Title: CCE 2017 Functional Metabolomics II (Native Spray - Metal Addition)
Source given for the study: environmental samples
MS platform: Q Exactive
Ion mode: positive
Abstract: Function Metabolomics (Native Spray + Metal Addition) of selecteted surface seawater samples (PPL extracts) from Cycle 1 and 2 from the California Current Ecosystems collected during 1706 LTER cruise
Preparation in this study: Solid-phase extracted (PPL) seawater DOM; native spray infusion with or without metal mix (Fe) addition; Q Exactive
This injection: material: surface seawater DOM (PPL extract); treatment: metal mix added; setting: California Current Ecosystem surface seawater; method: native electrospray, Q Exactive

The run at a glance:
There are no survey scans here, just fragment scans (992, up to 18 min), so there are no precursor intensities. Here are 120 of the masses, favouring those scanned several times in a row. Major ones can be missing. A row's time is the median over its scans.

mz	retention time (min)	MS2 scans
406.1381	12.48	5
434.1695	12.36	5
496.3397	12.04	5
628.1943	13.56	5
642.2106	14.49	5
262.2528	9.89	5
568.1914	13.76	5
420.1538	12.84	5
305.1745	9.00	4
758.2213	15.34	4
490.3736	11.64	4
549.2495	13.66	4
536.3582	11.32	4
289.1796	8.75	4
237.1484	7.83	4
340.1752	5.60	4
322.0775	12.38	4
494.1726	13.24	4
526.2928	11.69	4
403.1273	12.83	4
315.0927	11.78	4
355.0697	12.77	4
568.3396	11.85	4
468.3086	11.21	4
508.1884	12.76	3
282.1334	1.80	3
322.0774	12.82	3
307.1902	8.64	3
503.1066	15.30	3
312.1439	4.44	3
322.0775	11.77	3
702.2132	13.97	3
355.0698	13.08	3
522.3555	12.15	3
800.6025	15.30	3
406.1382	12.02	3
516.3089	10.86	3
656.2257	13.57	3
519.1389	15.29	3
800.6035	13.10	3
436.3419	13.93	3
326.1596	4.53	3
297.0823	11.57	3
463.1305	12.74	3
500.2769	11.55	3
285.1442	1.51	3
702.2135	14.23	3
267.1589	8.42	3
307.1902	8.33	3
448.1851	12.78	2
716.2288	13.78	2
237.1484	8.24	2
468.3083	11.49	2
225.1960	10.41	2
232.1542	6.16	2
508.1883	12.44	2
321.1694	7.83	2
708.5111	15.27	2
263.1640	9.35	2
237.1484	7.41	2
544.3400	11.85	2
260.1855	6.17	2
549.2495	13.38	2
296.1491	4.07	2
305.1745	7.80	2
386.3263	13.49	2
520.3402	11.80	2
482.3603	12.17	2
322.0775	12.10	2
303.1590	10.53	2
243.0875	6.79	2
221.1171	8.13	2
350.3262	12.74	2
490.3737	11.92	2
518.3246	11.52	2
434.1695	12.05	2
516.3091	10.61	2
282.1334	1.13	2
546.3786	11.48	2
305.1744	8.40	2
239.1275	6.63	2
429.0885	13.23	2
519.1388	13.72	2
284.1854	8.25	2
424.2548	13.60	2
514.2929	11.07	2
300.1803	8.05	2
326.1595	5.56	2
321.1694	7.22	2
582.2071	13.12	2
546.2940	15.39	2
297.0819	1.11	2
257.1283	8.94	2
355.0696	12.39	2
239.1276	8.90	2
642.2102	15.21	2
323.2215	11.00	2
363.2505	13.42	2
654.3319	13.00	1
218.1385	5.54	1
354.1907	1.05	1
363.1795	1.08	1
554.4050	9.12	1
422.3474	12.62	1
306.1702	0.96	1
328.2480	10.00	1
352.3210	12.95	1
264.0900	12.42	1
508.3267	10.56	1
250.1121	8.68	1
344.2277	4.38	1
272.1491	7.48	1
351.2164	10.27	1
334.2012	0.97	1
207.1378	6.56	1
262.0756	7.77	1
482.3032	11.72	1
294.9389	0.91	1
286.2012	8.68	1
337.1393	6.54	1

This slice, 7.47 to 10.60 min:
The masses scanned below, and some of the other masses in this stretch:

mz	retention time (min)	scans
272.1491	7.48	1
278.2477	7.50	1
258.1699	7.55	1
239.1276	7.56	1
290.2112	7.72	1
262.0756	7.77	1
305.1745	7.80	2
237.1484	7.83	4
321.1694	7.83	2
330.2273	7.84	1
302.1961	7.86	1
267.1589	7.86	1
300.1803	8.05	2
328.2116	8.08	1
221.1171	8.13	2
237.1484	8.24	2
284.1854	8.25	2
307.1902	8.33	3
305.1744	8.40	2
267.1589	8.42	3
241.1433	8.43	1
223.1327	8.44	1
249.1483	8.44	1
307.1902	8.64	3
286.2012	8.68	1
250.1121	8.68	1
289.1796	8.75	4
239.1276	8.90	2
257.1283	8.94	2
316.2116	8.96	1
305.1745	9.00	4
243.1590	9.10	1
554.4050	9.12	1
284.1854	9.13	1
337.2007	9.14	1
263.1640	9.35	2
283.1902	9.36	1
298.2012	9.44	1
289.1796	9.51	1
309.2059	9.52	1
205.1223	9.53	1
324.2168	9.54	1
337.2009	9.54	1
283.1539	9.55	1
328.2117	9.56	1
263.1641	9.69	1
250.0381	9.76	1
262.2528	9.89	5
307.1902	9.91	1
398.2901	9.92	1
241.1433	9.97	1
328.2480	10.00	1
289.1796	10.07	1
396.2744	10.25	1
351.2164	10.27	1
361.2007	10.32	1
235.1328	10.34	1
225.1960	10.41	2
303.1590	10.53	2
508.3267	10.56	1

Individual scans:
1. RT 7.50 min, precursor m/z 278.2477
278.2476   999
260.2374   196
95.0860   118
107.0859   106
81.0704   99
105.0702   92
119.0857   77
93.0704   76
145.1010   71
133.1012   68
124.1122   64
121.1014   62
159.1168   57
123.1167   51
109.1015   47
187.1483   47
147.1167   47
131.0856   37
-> Ion C18H32NO+, likely [M+H]+ of C18H31NO; structure open. Confidence 0.82.
Fragment ions: 81.0704 C6H9+; 93.0704 C7H9+; 95.0860 C7H11+; 105.0702 C8H9+; 107.0859 C8H11+; 109.1015 C8H13+; 119.0857 C9H11+; 121.1014 C9H13+; 123.1167 C9H15+; 124.1122 C8H14N+; 131.0856 C10H11+; 133.1012 C10H13+; 145.1010 C11H13+; 147.1167 C11H15+; 260.2374 C18H30N+; 278.2476 C18H32NO+ (precursor)

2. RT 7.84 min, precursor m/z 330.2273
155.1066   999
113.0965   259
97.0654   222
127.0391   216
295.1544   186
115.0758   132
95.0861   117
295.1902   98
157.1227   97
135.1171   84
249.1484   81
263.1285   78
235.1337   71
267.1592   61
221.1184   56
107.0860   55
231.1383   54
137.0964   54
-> Small ions: 157.1227 C9H17O2+, 137.0964 C9H13O+, 135.1171 C10H15+, 127.0391 C6H7O3+, 115.0758 C6H11O2+, 113.0965 C7H13O+, 107.0860 C8H11+, 97.0654 C6H9O+, 95.0861 C7H11+. Ranked ion formulas (unconfirmed): C17H32NO5+ 0.27. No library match.

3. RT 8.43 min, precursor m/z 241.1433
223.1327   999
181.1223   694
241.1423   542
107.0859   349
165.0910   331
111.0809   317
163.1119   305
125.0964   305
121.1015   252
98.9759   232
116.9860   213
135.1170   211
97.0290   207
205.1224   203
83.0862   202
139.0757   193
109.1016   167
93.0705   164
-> Mass differences fit H2O to 223.1327, 2 H2O to 205.1224, C2H4O2 to 181.1223, C5H8O4 to 109.1016. Small ions: 163.1119 C11H15O+, 135.1170 C10H15+, 125.0964 C8H13O+, 121.1015 C9H13+, 111.0809 C7H11O+, 109.1016 C8H13+, 107.0859 C8H11+, 97.0290 C5H5O2+, 93.0705 C7H9+, 83.0862 C6H11+. No confident formula. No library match.

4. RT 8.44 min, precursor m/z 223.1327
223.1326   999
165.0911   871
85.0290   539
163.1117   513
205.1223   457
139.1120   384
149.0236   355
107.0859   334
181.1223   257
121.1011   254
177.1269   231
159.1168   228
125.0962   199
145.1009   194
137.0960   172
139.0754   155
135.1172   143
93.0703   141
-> Ion C13H19O3+, likely [M+H]+ of C13H18O3; structure open. Confidence 0.86.
Fragment ions: 85.0290 C4H5O2+; 93.0703 C7H9+; 107.0859 C8H11+; 121.1011 C9H13+; 125.0962 C8H13O+; 135.1172 C10H15+; 137.0960 C9H13O+; 139.0754 C8H11O2+; 139.1120 C9H15O+; 145.1009 C11H13+; 159.1168 C12H15+; 163.1117 C11H15O+; 165.0911 C10H13O2+; 181.1223 C11H17O2+; 205.1223 C13H17O2+; 223.1326 C13H19O3+ (precursor)

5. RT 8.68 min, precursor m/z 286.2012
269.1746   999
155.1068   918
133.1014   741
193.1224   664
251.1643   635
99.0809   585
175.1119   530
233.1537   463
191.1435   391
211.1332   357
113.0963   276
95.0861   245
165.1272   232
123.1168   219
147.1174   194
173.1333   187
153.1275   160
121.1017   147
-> Ion C15H28NO4+, likely [M+NH4]+ of C15H24O4; structure open. Confidence 0.99.
Fragment ions: 95.0861 C7H11+; 99.0809 C6H11O+; 113.0963 C7H13O+; 121.1017 C9H13+; 123.1168 C9H15+; 133.1014 C10H13+; 147.1174 C11H15+; 153.1275 C10H17O+; 155.1068 C9H15O2+; 165.1272 C11H17O+; 173.1333 C13H17+; 175.1119 C12H15O+; 191.1435 C13H19O+; 193.1224 C12H17O2+; 211.1332 C12H19O3+; 233.1537 C15H21O2+; 251.1643 C15H23O3+

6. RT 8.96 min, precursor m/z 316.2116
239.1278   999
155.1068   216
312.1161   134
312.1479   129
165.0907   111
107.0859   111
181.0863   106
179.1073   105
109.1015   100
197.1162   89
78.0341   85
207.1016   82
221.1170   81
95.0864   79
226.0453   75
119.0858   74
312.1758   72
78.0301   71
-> Ion formula probably C16H30NO5+. Confidence 0.84.
Fragment ions: 78.0341 C5H4N+; 95.0864 C7H11+; 107.0859 C8H11+; 109.1015 C8H13+; 119.0858 C9H11+; 155.1068 C9H15O2+; 165.0907 C10H13O2+; 221.1170 C13H17O3+; 239.1278 C13H19O4+
Possible structures for C16H26O5 [M+NH4]+ (probability): Artemether, COC1OC2OC3(C)CCC4C(C)CCC(C1C)C24OO3 26%; COC1OC(OC(C)=O)C23OCCC2C(C)CCC3C1C 5%; none of these 69%

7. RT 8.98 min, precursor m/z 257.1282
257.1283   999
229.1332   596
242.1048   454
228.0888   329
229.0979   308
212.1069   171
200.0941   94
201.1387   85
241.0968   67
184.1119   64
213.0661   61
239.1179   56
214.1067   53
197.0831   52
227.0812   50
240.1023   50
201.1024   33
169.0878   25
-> Composition C15H17N2O2+; not identified further.

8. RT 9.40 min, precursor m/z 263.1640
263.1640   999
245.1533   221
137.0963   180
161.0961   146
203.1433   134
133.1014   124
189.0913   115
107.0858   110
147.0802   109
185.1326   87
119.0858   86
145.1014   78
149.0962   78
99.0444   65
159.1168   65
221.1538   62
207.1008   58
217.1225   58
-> Composition C16H23O3+; not identified further. Confidence 1.00.
Fragment ions: 99.0444 C5H7O2+; 107.0858 C8H11+; 119.0858 C9H11+; 133.1014 C10H13+; 137.0963 C9H13O+; 145.1014 C11H13+; 147.0802 C10H11O+; 149.0962 C10H13O+; 159.1168 C12H15+; 161.0961 C11H13O+; 185.1326 C14H17+; 189.0913 C12H13O2+; 203.1433 C14H19O+; 217.1225 C14H17O2+; 221.1538 C14H21O2+; 263.1640 C16H23O3+ (precursor)

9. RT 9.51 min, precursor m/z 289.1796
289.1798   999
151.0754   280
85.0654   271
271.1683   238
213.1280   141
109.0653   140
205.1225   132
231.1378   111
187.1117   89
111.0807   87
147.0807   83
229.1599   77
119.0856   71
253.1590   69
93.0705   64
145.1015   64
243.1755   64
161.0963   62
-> Composition C18H25O3+; not identified further. Confidence 1.00.
Fragment ions: 85.0654 C5H9O+; 93.0705 C7H9+; 109.0653 C7H9O+; 111.0807 C7H11O+; 119.0856 C9H11+; 145.1015 C11H13+; 147.0807 C10H11O+; 151.0754 C9H11O2+; 161.0963 C11H13O+; 187.1117 C13H15O+; 205.1225 C13H17O2+; 213.1280 C15H17O+; 229.1599 C16H21O+; 231.1378 C15H19O2+; 243.1755 C17H23O+; 253.1590 C18H21O+; 289.1798 C18H25O3+ (precursor)

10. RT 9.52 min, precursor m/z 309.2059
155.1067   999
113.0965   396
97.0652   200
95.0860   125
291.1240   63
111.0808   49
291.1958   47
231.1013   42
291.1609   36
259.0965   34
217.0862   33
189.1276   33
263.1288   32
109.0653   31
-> Composition C18H29O4+; not identified further. Confidence 0.99.
Fragment ions: 95.0860 C7H11+; 97.0652 C6H9O+; 111.0808 C7H11O+; 113.0965 C7H13O+; 155.1067 C9H15O2+; 291.1958 C18H27O3+

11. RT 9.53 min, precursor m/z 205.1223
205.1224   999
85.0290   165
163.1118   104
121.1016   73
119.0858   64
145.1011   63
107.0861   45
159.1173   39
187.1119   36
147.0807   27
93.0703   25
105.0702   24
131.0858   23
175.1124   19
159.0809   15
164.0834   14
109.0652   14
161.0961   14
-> Composition C13H17O2+; not identified further. Confidence 1.00.
Fragment ions: 85.0290 C4H5O2+; 93.0703 C7H9+; 105.0702 C8H9+; 107.0861 C8H11+; 109.0652 C7H9O+; 119.0858 C9H11+; 121.1016 C9H13+; 131.0858 C10H11+; 145.1011 C11H13+; 147.0807 C10H11O+; 159.0809 C11H11O+; 159.1173 C12H15+; 161.0961 C11H13O+; 163.1118 C11H15O+; 175.1124 C12H15O+; 187.1119 C13H15O+; 205.1224 C13H17O2+ (precursor)

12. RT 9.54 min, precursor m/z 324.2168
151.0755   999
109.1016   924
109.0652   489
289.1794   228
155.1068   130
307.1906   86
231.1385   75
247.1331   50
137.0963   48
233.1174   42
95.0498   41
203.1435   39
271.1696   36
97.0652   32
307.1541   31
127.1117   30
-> Composition C18H30NO4+; not identified further. Confidence 1.00.
Fragment ions: 95.0498 C6H7O+; 109.0652 C7H9O+; 109.1016 C8H13+; 137.0963 C9H13O+; 151.0755 C9H11O2+; 155.1068 C9H15O2+; 231.1385 C15H19O2+; 247.1331 C15H19O3+; 307.1906 C18H27O4+

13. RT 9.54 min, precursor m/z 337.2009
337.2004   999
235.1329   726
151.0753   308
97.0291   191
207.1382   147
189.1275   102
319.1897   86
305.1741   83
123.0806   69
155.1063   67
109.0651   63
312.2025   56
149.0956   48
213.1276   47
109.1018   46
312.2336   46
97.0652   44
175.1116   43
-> Composition C19H29O5+; not identified further. Confidence 1.00.
Fragment ions: 97.0291 C5H5O2+; 97.0652 C6H9O+; 109.0651 C7H9O+; 109.1018 C8H13+; 123.0806 C8H11O+; 149.0956 C10H13O+; 151.0753 C9H11O2+; 155.1063 C9H15O2+; 175.1116 C12H15O+; 189.1275 C13H17O+; 207.1382 C13H19O2+; 235.1329 C14H19O3+; 337.2004 C19H29O5+ (precursor)

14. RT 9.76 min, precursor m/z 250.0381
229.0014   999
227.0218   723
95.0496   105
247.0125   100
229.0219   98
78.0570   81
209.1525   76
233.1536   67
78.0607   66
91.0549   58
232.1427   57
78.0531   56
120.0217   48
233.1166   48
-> Small ions: 95.0496 C6H7O+, 91.0549 C7H7+. No confident formula. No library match.

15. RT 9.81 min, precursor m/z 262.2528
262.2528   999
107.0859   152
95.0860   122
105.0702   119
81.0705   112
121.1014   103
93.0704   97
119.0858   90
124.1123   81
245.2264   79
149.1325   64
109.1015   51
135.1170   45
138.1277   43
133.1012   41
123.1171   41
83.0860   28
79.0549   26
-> Composition C18H32N+; not identified further. Confidence 1.00.
Fragment ions: 79.0549 C6H7+; 81.0705 C6H9+; 83.0860 C6H11+; 93.0704 C7H9+; 95.0860 C7H11+; 105.0702 C8H9+; 107.0859 C8H11+; 109.1015 C8H13+; 119.0858 C9H11+; 121.1014 C9H13+; 123.1171 C9H15+; 124.1123 C8H14N+; 133.1012 C10H13+; 135.1170 C10H15+; 138.1277 C9H16N+; 149.1325 C11H17+; 245.2264 C18H29+; 262.2528 C18H32N+ (precursor)

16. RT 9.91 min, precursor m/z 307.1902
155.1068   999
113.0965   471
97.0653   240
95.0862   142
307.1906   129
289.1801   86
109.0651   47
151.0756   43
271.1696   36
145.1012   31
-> Composition C18H27O4+; not identified further. Confidence 1.00.
Fragment ions: 95.0862 C7H11+; 97.0653 C6H9O+; 109.0651 C7H9O+; 113.0965 C7H13O+; 151.0756 C9H11O2+; 155.1068 C9H15O2+; 289.1801 C18H25O3+; 307.1906 C18H27O4+ (precursor)

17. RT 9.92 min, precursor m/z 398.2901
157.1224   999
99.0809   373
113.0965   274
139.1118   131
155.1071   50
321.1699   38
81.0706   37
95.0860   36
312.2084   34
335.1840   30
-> Composition C22H40NO5+; not identified further. Confidence 0.97.
Fragment ions: 99.0809 C6H11O+; 113.0965 C7H13O+; 139.1118 C9H15O+; 155.1071 C9H15O2+; 157.1224 C9H17O2+

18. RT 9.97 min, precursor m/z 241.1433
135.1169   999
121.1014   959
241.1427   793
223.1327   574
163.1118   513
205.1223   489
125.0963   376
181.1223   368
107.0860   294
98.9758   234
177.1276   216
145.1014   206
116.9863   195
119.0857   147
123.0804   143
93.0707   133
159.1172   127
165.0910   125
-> Ion C13H21O4+, likely [M+H]+ of C13H20O4; structure open. Confidence 0.96.
Fragment ions: 93.0707 C7H9+; 107.0860 C8H11+; 119.0857 C9H11+; 121.1014 C9H13+; 123.0804 C8H11O+; 125.0963 C8H13O+; 135.1169 C10H15+; 145.1014 C11H13+; 159.1172 C12H15+; 163.1118 C11H15O+; 165.0910 C10H13O2+; 177.1276 C12H17O+; 181.1223 C11H17O2+; 205.1223 C13H17O2+; 223.1327 C13H19O3+; 241.1427 C13H21O4+ (precursor)

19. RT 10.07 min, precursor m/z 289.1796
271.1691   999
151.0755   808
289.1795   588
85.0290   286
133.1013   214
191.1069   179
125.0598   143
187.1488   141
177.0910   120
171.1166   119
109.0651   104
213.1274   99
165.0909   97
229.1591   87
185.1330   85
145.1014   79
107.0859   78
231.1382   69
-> Composition C18H25O3+; not identified further. Confidence 1.00.
Fragment ions: 85.0290 C4H5O2+; 107.0859 C8H11+; 109.0651 C7H9O+; 125.0598 C7H9O2+; 133.1013 C10H13+; 145.1014 C11H13+; 151.0755 C9H11O2+; 165.0909 C10H13O2+; 171.1166 C13H15+; 177.0910 C11H13O2+; 185.1330 C14H17+; 187.1488 C14H19+; 191.1069 C12H15O2+; 213.1274 C15H17O+; 229.1591 C16H21O+; 231.1382 C15H19O2+; 289.1795 C18H25O3+ (precursor)

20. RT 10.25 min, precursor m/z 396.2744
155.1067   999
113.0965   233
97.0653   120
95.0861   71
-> Composition C22H38NO5+; not identified further. Confidence 0.97.
Fragment ions: 95.0861 C7H11+; 97.0653 C6H9O+; 113.0965 C7H13O+; 155.1067 C9H15O2+

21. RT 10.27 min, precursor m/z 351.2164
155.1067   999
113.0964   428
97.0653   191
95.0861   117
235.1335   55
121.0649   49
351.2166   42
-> Composition C20H31O5+; not identified further. Confidence 0.99.
Fragment ions: 95.0861 C7H11+; 97.0653 C6H9O+; 113.0964 C7H13O+; 121.0649 C8H9O+; 155.1067 C9H15O2+; 235.1335 C14H19O3+; 351.2166 C20H31O5+ (precursor)

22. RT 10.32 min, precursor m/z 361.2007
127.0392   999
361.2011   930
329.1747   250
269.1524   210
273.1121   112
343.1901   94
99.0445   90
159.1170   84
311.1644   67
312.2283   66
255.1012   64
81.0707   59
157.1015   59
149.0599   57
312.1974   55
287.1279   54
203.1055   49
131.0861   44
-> Composition C21H29O5+; not identified further. Confidence 0.98.
Fragment ions: 81.0707 C6H9+; 99.0445 C5H7O2+; 127.0392 C6H7O3+; 131.0861 C10H11+; 149.0599 C9H9O2+; 157.1015 C12H13+; 159.1170 C12H15+; 273.1121 C16H17O4+; 287.1279 C17H19O4+; 311.1644 C20H23O3+; 361.2011 C21H29O5+ (precursor)

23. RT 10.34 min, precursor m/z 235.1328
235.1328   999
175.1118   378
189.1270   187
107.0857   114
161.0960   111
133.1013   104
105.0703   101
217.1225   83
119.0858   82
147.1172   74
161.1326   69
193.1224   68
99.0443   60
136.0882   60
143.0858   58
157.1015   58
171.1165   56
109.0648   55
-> Composition C14H19O3+; not identified further. Confidence 0.99.
Fragment ions: 99.0443 C5H7O2+; 105.0703 C8H9+; 107.0857 C8H11+; 109.0648 C7H9O+; 119.0858 C9H11+; 133.1013 C10H13+; 136.0882 C9H12O+•; 143.0858 C11H11+; 147.1172 C11H15+; 157.1015 C12H13+; 161.0960 C11H13O+; 161.1326 C12H17+; 171.1165 C13H15+; 175.1118 C12H15O+; 193.1224 C12H17O2+; 217.1225 C14H17O2+; 235.1328 C14H19O3+ (precursor)

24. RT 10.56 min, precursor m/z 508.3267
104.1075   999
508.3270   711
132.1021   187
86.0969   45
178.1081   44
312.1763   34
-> [M+H]+ of C28H45NO7; probably CCC=CCC=CCC=CCC=CCC=CCC(=O)OCC(O)COC(OCC[N+](C)(C)C)C(=O)[O-] or a near isomer. Confidence 0.71.
Fragment ions: 86.0969 C5H12N+; 104.1075 C5H14NO+; 132.1021 C6H14NO2+; 178.1081 C7H16NO4+; 508.3270 C28H46NO7+ (precursor)

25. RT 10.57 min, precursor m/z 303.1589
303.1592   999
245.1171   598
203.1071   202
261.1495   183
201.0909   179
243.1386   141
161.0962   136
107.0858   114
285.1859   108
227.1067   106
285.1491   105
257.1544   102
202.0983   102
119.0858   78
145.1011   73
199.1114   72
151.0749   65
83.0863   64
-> Composition C18H23O4+; not identified further. Confidence 1.00.
Fragment ions: 83.0863 C6H11+; 107.0858 C8H11+; 119.0858 C9H11+; 145.1011 C11H13+; 151.0749 C9H11O2+; 161.0962 C11H13O+; 199.1114 C14H15O+; 201.0909 C13H13O2+; 203.1071 C13H15O2+; 227.1067 C15H15O2+; 243.1386 C16H19O2+; 245.1171 C15H17O3+; 257.1544 C17H21O2+; 261.1495 C16H21O3+; 285.1491 C18H21O3+; 303.1592 C18H23O4+ (precursor)

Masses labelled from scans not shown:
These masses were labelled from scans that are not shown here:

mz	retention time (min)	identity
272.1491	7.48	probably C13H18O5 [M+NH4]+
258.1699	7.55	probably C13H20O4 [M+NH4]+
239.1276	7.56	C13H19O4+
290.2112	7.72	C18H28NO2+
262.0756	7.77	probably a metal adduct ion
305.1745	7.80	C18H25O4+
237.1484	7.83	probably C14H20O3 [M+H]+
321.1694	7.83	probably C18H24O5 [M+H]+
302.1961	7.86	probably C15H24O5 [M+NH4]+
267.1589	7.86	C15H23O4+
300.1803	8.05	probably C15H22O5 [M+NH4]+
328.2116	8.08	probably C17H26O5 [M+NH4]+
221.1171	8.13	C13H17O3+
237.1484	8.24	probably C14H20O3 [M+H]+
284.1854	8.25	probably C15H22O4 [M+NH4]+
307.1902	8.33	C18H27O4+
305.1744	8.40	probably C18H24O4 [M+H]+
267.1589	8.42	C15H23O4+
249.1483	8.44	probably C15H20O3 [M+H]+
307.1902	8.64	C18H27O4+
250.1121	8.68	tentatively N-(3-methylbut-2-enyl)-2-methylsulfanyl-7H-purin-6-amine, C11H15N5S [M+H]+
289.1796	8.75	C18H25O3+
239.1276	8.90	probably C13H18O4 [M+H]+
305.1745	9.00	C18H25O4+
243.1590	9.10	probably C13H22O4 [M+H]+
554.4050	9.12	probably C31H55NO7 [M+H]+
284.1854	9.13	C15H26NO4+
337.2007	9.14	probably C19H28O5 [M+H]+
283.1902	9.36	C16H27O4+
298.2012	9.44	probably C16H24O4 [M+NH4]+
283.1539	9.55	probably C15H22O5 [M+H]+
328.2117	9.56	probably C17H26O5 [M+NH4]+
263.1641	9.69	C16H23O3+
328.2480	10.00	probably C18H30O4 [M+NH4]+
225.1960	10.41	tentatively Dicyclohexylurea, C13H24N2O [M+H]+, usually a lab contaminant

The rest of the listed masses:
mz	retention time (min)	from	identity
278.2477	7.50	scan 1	probably C18H31NO [M+H]+
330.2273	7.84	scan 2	unassigned
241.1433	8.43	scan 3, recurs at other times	unassigned (perhaps background, or a peak's tail)
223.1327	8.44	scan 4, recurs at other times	probably C13H18O3 [M+H]+ (perhaps background, or a peak's tail)
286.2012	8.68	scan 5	probably C15H24O4 [M+NH4]+
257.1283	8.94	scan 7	probably C15H17N2O2+
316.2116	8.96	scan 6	tentatively C16H30NO5+
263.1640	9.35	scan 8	C16H23O3+
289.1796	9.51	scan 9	C18H25O3+
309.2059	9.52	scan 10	C18H29O4+
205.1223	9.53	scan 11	C13H17O2+
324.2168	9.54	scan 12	C18H30NO4+
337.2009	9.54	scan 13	C19H29O5+
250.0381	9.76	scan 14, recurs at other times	unassigned (perhaps background, or a peak's tail)
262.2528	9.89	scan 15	C18H32N+
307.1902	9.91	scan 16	C18H27O4+
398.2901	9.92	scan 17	C22H40NO5+
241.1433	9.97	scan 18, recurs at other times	probably C13H20O4 [M+H]+ (perhaps background, or a peak's tail)
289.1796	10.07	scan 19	C18H25O3+
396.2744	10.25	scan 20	C22H38NO5+
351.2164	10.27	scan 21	C20H31O5+
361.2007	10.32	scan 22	C21H29O5+
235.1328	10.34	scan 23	C14H19O3+
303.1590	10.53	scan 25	C18H23O4+
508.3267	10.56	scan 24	likely CCC=CCC=CCC=CCC=CCC=CCC(=O)OCC(O)COC(OCC[N+](C)(C)C)C(=O)[O-] or an isomer, C28H45NO7 [M+H]+